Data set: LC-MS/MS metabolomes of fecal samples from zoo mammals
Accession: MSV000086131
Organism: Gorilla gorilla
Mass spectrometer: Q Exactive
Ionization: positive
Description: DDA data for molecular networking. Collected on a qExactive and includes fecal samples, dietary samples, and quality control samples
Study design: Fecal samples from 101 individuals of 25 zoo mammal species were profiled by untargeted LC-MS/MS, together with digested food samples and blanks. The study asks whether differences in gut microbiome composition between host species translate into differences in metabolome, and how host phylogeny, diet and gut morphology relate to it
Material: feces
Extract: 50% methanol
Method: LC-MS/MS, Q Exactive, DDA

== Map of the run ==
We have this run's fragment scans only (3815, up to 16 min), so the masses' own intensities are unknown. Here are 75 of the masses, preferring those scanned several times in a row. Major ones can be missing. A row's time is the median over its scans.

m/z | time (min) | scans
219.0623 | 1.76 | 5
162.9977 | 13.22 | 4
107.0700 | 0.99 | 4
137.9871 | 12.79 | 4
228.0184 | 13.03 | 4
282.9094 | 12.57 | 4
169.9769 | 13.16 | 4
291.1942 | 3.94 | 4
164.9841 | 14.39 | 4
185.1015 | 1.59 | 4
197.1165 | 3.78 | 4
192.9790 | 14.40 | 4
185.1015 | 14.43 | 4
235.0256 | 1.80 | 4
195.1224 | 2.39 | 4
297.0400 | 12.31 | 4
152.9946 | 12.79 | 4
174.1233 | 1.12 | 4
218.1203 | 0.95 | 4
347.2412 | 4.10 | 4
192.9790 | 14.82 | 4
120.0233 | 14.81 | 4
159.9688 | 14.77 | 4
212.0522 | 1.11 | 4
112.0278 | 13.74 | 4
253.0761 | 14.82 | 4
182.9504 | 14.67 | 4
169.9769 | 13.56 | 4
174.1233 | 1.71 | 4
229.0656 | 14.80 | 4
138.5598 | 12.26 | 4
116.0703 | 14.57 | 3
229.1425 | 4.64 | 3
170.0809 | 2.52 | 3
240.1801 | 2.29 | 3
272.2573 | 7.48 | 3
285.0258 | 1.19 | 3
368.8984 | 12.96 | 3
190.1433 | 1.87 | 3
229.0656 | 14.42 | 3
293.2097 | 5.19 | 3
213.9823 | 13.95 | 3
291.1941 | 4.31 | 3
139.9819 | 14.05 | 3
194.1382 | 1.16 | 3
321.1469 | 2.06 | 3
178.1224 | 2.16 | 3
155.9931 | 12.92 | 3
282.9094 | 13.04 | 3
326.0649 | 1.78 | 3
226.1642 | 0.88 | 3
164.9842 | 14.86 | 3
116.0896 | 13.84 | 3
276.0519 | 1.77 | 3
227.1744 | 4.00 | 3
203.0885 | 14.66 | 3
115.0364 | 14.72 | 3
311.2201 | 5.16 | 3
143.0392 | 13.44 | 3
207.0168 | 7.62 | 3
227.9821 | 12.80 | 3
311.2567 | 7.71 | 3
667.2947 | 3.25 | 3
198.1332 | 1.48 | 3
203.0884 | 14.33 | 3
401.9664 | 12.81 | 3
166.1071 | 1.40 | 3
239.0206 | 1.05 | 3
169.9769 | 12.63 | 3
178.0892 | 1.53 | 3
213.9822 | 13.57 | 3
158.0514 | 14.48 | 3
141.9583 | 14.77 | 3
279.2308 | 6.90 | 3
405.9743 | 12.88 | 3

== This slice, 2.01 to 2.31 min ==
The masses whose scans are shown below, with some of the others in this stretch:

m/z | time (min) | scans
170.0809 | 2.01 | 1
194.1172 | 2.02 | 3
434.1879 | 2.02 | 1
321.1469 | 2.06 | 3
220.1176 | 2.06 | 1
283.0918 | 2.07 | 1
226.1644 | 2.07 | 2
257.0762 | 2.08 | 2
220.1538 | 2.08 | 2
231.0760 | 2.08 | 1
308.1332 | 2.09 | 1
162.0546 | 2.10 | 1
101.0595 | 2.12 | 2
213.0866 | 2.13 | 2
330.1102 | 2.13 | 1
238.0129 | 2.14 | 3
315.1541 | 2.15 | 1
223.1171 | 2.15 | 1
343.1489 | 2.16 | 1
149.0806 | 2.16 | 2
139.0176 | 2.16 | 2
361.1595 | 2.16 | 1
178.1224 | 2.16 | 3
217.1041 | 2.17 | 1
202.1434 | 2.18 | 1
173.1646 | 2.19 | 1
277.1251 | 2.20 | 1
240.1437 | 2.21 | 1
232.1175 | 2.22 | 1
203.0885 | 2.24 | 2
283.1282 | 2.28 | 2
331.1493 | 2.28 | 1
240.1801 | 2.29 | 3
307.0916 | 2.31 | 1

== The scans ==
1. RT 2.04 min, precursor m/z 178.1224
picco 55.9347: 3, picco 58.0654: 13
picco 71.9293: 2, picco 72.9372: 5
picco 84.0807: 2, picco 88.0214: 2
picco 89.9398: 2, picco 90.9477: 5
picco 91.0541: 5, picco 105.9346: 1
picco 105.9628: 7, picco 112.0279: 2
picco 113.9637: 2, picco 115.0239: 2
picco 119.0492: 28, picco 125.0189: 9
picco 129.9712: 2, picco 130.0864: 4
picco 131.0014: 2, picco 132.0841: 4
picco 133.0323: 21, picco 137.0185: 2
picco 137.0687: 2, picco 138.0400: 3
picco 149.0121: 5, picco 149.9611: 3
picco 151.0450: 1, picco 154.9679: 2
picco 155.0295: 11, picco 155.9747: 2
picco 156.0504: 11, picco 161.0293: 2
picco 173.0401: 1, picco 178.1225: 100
Tentative composition C11H16NO+.

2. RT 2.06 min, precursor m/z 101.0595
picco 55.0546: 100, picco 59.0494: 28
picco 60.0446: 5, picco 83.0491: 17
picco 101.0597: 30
C5H9O2+; most likely C5H8O2 as [M+H]+. No structure assigned. Likely class: Lactones.
Fragment ions:
- 101.0597 precursor
- 83.0491 C5H7O+ (H2O lost)
- 59.0494 C3H7O+ (C2H2O lost)
- 55.0546 C4H7+ (CH2O2 lost)
Possible structures for C5H8O2 [M+H]+ (probability):
- 5-valerolactone, O=C1CCCCO1: 0.41
- pent-2-enoic acid, CCC=CC(=O)O: 0.09
- 4-ethyloxetan-2-one, CCC1CC(=O)O1: 0.05
- other: 0.45

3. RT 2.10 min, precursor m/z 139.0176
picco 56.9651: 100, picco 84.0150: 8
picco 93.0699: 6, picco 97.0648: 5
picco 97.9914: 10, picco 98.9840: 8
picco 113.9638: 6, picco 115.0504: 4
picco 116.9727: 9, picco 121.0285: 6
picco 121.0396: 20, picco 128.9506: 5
Probably not a sample metabolite as such: calcium adduct ion, CaC4H7N2O+.

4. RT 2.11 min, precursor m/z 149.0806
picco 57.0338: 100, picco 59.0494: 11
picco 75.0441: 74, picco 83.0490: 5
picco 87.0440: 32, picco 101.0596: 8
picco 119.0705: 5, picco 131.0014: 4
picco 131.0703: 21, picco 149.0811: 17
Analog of Ethylene glycol diglycidyl ether (C(COCC1CO1)OCC1CO1); mass difference -26.0157, -C2H2. So [M+H]+ of C6H12O4. The link is tentative.
Fragment ions:
- 149.0811 precursor
- 131.0703 C6H11O3+ (H2O lost)
- 119.0705 C5H11O3+ (CH2O lost)
- 101.0596 C5H9O2+ (CH4O2 lost)
- 87.0440 C4H7O2+ (C2H6O2 lost)
- 83.0490 C5H7O+
- 75.0441 C3H7O2+ (C3H6O2 lost)
- 59.0494 C3H7O+ (C3H6O3 lost)
- 57.0338 C3H5O+ (C3H8O3 lost)

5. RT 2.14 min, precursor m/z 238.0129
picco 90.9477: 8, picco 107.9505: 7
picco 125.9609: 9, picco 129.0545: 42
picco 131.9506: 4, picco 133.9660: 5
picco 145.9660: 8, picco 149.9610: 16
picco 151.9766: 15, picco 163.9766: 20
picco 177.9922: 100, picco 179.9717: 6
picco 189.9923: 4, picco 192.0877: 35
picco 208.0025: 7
Likely inorganic or metal-containing ion.

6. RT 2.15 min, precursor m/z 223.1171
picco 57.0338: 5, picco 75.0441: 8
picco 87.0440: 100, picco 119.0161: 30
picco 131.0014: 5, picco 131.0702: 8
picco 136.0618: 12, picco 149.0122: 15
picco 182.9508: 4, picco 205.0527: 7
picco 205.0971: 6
Tentative composition C9H19O6+.
Fragment ions:
- 131.0702 C6H11O3+ (C3H8O3 lost)
- 87.0440 C4H7O2+
- 75.0441 C3H7O2+
- 57.0338 C3H5O+

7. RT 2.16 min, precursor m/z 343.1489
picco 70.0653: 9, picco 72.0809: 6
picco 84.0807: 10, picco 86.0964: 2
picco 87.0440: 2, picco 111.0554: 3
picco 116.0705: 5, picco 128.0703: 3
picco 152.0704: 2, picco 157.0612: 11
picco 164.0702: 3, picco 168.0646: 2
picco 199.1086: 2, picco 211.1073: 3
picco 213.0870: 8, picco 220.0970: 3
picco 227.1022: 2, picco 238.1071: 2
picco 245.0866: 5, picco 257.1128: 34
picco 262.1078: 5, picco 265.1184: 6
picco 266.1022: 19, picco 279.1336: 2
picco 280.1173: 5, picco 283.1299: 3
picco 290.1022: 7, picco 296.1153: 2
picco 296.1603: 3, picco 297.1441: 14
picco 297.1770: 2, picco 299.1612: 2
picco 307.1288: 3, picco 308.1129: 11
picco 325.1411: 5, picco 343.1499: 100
Tentative composition C15H23N2O7+.
Fragment ions:
- 343.1499 precursor
- 308.1129 C15H18NO6+ (H2O + NH3 lost)
- 307.1288 C15H19N2O5+ (2 H2O lost)
- 299.1612 C14H23N2O5+ (CO2 lost)
- 297.1441 C14H21N2O5+ (CH2O2 lost)
- 290.1022 C15H16NO5+ (2 H2O + NH3 lost)
- 283.1299 C13H19N2O5+ (C2H4O2 lost)
- 280.1173 C14H18NO5+ (CH5NO2 lost)
- 279.1336 C14H19N2O4+ (CH2O2 + H2O lost)
- 266.1022 C13H16NO5+ (C2H7NO2 lost)
- 265.1184 C13H17N2O4+ (C2H6O3 lost)
- 262.1078 C14H16NO4+
- 257.1128 C11H17N2O5+ (C4H6O2 lost)
- 238.1071 C12H16NO4+
- 227.1022 C10H15N2O4+
- 220.0970 C12H14NO3+
- 213.0870 C9H13N2O4+
- 211.1073 C10H15N2O3+
- 199.1086 C9H15N2O3+
- 168.0646 C8H10NO3+
- 164.0702 C9H10NO2+
- 157.0612 C6H9N2O3+
- 152.0704 C8H10NO2+
- 128.0703 C6H10NO2+
- 116.0705 C5H10NO2+
- 111.0554 C5H7N2O+
- 87.0440 C4H7O2+
- 86.0964 C5H12N+
- 84.0807 C5H10N+
- 72.0809 C4H10N+
- 70.0653 C4H8N+

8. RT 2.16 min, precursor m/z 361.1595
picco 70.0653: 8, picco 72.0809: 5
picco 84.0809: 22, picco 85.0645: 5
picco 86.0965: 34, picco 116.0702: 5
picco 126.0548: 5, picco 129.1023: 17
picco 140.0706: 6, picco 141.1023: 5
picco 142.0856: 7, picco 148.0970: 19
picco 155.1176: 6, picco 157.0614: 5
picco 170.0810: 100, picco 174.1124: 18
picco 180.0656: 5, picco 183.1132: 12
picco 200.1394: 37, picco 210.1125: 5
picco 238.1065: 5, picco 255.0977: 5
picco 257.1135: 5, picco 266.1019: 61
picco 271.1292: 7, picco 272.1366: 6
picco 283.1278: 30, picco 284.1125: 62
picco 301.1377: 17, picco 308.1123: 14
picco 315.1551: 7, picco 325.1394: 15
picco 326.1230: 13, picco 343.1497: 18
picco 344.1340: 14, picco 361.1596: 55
C15H25N2O8+; most likely C15H24N2O8 as [M+H]+. No structure assigned.
Fragment ions:
- 361.1596 precursor
- 344.1340 C15H22NO8+ (NH3 lost)
- 343.1497 C15H23N2O7+ (H2O lost)
- 326.1230 C15H20NO7+ (H2O + NH3 lost)
- 325.1394 C15H21N2O6+ (2 H2O lost)
- 315.1551 C14H23N2O6+ (CH2O2 lost)
- 308.1123 C15H18NO6+ (2 H2O + NH3 lost)
- 284.1125 C13H18NO6+ (C2H7NO2 lost)
- 283.1278 C13H19N2O5+ (C2H6O3 lost)
- 271.1292 C12H19N2O5+ (C3H6O3 lost)
- 266.1019 C13H16NO5+
- 257.1135 C11H17N2O5+
- 255.0977 C11H15N2O5+
- 238.1065 C12H16NO4+
- 210.1125 C11H16NO3+
- 183.1132 C9H15N2O2+
- 180.0656 C9H10NO3+
- 174.1124 C8H16NO3+
- 170.0810 C8H12NO3+
- 157.0614 C6H9N2O3+
- 155.1176 C8H15N2O+
- 148.0970 C6H14NO3+
- 142.0856 C7H12NO2+
- 141.1023 C7H13N2O+
- 140.0706 C7H10NO2+
- 129.1023 C6H13N2O+
- 126.0548 C6H8NO2+
- 116.0702 C5H10NO2+
- 86.0965 C5H12N+
- 85.0645 C5H9O+
- 84.0809 C5H10N+
- 72.0809 C4H10N+
- 70.0653 C4H8N+

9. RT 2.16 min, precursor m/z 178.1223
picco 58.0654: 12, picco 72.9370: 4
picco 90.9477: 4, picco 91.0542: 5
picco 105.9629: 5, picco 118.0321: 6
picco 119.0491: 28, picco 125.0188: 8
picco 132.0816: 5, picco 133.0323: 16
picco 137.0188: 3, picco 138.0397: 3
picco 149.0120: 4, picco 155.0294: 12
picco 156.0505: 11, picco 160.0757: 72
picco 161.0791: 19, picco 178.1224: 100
Tentative composition C11H16NO+. A better scan would help confirm this.

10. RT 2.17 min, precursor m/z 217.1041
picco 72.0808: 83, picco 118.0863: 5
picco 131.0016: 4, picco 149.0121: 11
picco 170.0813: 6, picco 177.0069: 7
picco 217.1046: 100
Tentative composition C8H18NaO5+. This spectrum alone may not be enough to confirm it.

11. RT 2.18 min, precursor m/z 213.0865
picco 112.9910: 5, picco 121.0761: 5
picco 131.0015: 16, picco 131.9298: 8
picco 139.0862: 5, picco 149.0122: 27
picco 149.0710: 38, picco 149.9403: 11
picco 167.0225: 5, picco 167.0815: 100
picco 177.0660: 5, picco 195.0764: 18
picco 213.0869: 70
Tentative composition C9H13N2O4+.
Fragment ions:
- 213.0869 precursor
- 195.0764 C9H11N2O3+ (H2O lost)
- 177.0660 C9H9N2O2+ (2 H2O lost)
- 167.0815 C8H11N2O2+ (CH2O2 lost)
- 149.0710 C8H9N2O+ (CH2O2 + H2O lost)
- 139.0862 C7H11N2O+ (C2H2O3 lost)
- 121.0761 C7H9N2+ (C2H4O4 lost)

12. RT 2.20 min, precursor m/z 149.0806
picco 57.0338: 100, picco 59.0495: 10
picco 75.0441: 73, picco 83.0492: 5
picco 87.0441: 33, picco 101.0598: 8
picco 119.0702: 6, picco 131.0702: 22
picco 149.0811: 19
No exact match. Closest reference: Ethylene glycol diglycidyl ether, C(COCC1CO1)OCC1CO1 ([M+H]+ 175.0965), shifted by -26.0157 (-C2H2). Likely C6H12O4, observed as [M+H]+. Suggests C2H2 fewer. Treat the relationship as a lead only.
Fragment ions:
- 149.0811 precursor
- 131.0702 C6H11O3+ (H2O lost)
- 119.0702 C5H11O3+ (CH2O lost)
- 101.0598 C5H9O2+ (CH4O2 lost)
- 87.0441 C4H7O2+ (C2H6O2 lost)
- 83.0492 C5H7O+
- 75.0441 C3H7O2+ (C3H6O2 lost)
- 59.0495 C3H7O+ (C3H6O3 lost)
- 57.0338 C3H5O+ (C3H8O3 lost)

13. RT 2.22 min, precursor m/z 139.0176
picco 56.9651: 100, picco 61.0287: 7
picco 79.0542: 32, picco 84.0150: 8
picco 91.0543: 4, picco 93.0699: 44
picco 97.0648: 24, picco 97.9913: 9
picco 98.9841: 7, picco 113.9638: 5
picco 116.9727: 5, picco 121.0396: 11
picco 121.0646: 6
Probably not a sample metabolite as such: calcium adduct ion, CaC4H7N2O+. A better scan would help confirm this.

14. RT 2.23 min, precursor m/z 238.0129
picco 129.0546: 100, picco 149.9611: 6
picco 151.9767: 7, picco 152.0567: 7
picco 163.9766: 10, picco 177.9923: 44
Likely inorganic or metal-containing ion.

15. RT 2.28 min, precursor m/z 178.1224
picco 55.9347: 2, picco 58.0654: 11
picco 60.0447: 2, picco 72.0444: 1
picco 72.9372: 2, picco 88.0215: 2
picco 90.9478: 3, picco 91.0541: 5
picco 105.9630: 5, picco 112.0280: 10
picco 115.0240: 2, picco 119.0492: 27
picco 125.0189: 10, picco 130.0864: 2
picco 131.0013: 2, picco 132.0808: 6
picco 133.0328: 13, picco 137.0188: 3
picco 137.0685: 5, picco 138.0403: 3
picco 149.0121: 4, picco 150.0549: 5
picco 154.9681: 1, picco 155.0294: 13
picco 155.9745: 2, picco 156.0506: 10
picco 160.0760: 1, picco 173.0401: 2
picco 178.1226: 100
Tentative composition C11H16NO+.

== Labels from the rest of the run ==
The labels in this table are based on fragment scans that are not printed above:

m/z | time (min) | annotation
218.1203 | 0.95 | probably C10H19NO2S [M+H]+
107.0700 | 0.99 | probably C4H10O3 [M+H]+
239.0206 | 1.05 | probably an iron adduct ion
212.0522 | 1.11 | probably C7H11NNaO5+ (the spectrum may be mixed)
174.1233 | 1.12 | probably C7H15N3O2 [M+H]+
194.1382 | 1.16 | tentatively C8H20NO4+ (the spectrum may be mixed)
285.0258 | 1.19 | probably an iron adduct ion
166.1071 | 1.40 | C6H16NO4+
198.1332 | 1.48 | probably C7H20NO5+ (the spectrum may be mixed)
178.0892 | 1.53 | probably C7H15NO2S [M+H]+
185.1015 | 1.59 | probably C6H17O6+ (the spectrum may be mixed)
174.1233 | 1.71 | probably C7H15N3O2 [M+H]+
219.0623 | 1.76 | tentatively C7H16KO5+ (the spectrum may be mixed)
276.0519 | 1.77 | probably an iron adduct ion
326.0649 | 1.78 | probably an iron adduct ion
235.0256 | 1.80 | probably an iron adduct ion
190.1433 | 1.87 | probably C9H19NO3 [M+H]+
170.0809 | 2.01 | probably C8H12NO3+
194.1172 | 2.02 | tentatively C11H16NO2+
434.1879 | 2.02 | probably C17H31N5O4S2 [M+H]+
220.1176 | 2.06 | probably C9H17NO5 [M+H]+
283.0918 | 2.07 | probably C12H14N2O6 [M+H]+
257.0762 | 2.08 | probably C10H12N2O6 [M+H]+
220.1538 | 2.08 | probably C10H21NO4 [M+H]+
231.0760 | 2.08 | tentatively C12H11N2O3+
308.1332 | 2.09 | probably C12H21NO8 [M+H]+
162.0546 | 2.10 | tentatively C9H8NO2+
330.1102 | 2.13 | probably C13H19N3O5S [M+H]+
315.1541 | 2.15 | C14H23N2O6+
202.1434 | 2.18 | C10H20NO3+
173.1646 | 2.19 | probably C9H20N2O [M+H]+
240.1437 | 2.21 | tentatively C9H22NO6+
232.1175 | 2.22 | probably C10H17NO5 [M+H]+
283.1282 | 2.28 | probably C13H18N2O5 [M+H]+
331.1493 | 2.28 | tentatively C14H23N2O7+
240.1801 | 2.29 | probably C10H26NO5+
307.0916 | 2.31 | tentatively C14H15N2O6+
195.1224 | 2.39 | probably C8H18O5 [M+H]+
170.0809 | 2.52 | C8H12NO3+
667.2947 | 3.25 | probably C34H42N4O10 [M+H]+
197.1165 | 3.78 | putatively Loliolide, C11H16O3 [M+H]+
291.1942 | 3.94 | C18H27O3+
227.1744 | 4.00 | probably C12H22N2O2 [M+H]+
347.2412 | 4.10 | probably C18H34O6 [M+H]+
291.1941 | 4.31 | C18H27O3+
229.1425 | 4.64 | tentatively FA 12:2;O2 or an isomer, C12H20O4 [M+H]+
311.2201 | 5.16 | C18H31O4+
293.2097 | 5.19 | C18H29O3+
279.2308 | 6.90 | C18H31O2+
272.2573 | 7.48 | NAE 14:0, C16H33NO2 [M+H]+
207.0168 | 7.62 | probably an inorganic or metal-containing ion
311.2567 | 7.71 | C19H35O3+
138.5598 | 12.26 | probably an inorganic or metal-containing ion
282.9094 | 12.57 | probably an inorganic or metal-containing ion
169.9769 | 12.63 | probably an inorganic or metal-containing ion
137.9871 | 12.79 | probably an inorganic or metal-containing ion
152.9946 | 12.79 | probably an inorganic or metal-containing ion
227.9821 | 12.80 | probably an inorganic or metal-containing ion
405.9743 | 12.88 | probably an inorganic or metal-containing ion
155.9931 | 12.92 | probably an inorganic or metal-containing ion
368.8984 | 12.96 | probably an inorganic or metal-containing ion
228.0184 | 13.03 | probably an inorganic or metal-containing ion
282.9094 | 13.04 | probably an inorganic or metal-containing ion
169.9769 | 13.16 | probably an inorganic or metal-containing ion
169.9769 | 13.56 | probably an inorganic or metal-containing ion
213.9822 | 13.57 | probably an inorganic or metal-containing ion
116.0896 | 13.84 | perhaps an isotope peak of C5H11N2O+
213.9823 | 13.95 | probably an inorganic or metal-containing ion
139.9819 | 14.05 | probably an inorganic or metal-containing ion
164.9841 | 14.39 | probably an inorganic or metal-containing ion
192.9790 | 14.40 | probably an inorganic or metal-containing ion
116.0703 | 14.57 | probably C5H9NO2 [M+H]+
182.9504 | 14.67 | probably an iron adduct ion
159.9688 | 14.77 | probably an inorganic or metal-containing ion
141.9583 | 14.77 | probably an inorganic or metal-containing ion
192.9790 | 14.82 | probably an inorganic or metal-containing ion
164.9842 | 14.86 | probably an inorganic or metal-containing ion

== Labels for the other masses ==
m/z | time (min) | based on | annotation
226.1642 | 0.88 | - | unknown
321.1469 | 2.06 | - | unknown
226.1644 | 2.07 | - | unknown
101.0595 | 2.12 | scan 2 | probably C5H8O2 [M+H]+
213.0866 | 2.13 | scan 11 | tentatively C9H13N2O4+
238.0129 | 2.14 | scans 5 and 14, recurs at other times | probably an inorganic or metal-containing ion (perhaps background, or a peak's tail)
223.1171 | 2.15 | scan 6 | tentatively C9H19O6+
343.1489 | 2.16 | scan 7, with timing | probably [M+H-H2O]+ of the molecule that gives 361.1595 (C15H24N2O8)
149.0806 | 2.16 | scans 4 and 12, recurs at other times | probably C6H12O4 [M+H]+ (perhaps background, or a peak's tail)
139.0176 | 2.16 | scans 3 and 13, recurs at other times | probably a calcium adduct ion (perhaps background, or a peak's tail)
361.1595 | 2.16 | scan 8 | probably C15H24N2O8 [M+H]+
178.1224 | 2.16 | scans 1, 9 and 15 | tentatively C11H16NO+
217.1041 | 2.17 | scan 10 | tentatively C8H18NaO5+
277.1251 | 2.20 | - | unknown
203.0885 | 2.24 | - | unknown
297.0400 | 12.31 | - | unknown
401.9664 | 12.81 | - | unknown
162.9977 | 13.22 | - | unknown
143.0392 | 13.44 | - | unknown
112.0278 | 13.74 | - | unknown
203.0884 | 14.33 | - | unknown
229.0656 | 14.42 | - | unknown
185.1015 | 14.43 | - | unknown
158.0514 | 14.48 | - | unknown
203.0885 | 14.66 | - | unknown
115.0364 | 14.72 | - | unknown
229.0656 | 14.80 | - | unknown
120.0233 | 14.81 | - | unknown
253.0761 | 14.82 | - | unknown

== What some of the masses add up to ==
- At 2.16 min, 2 masses probably come from one molecule, C15H24N2O8: 361.1595 [M+H]+ and 343.1489 [M+H-H2O]+.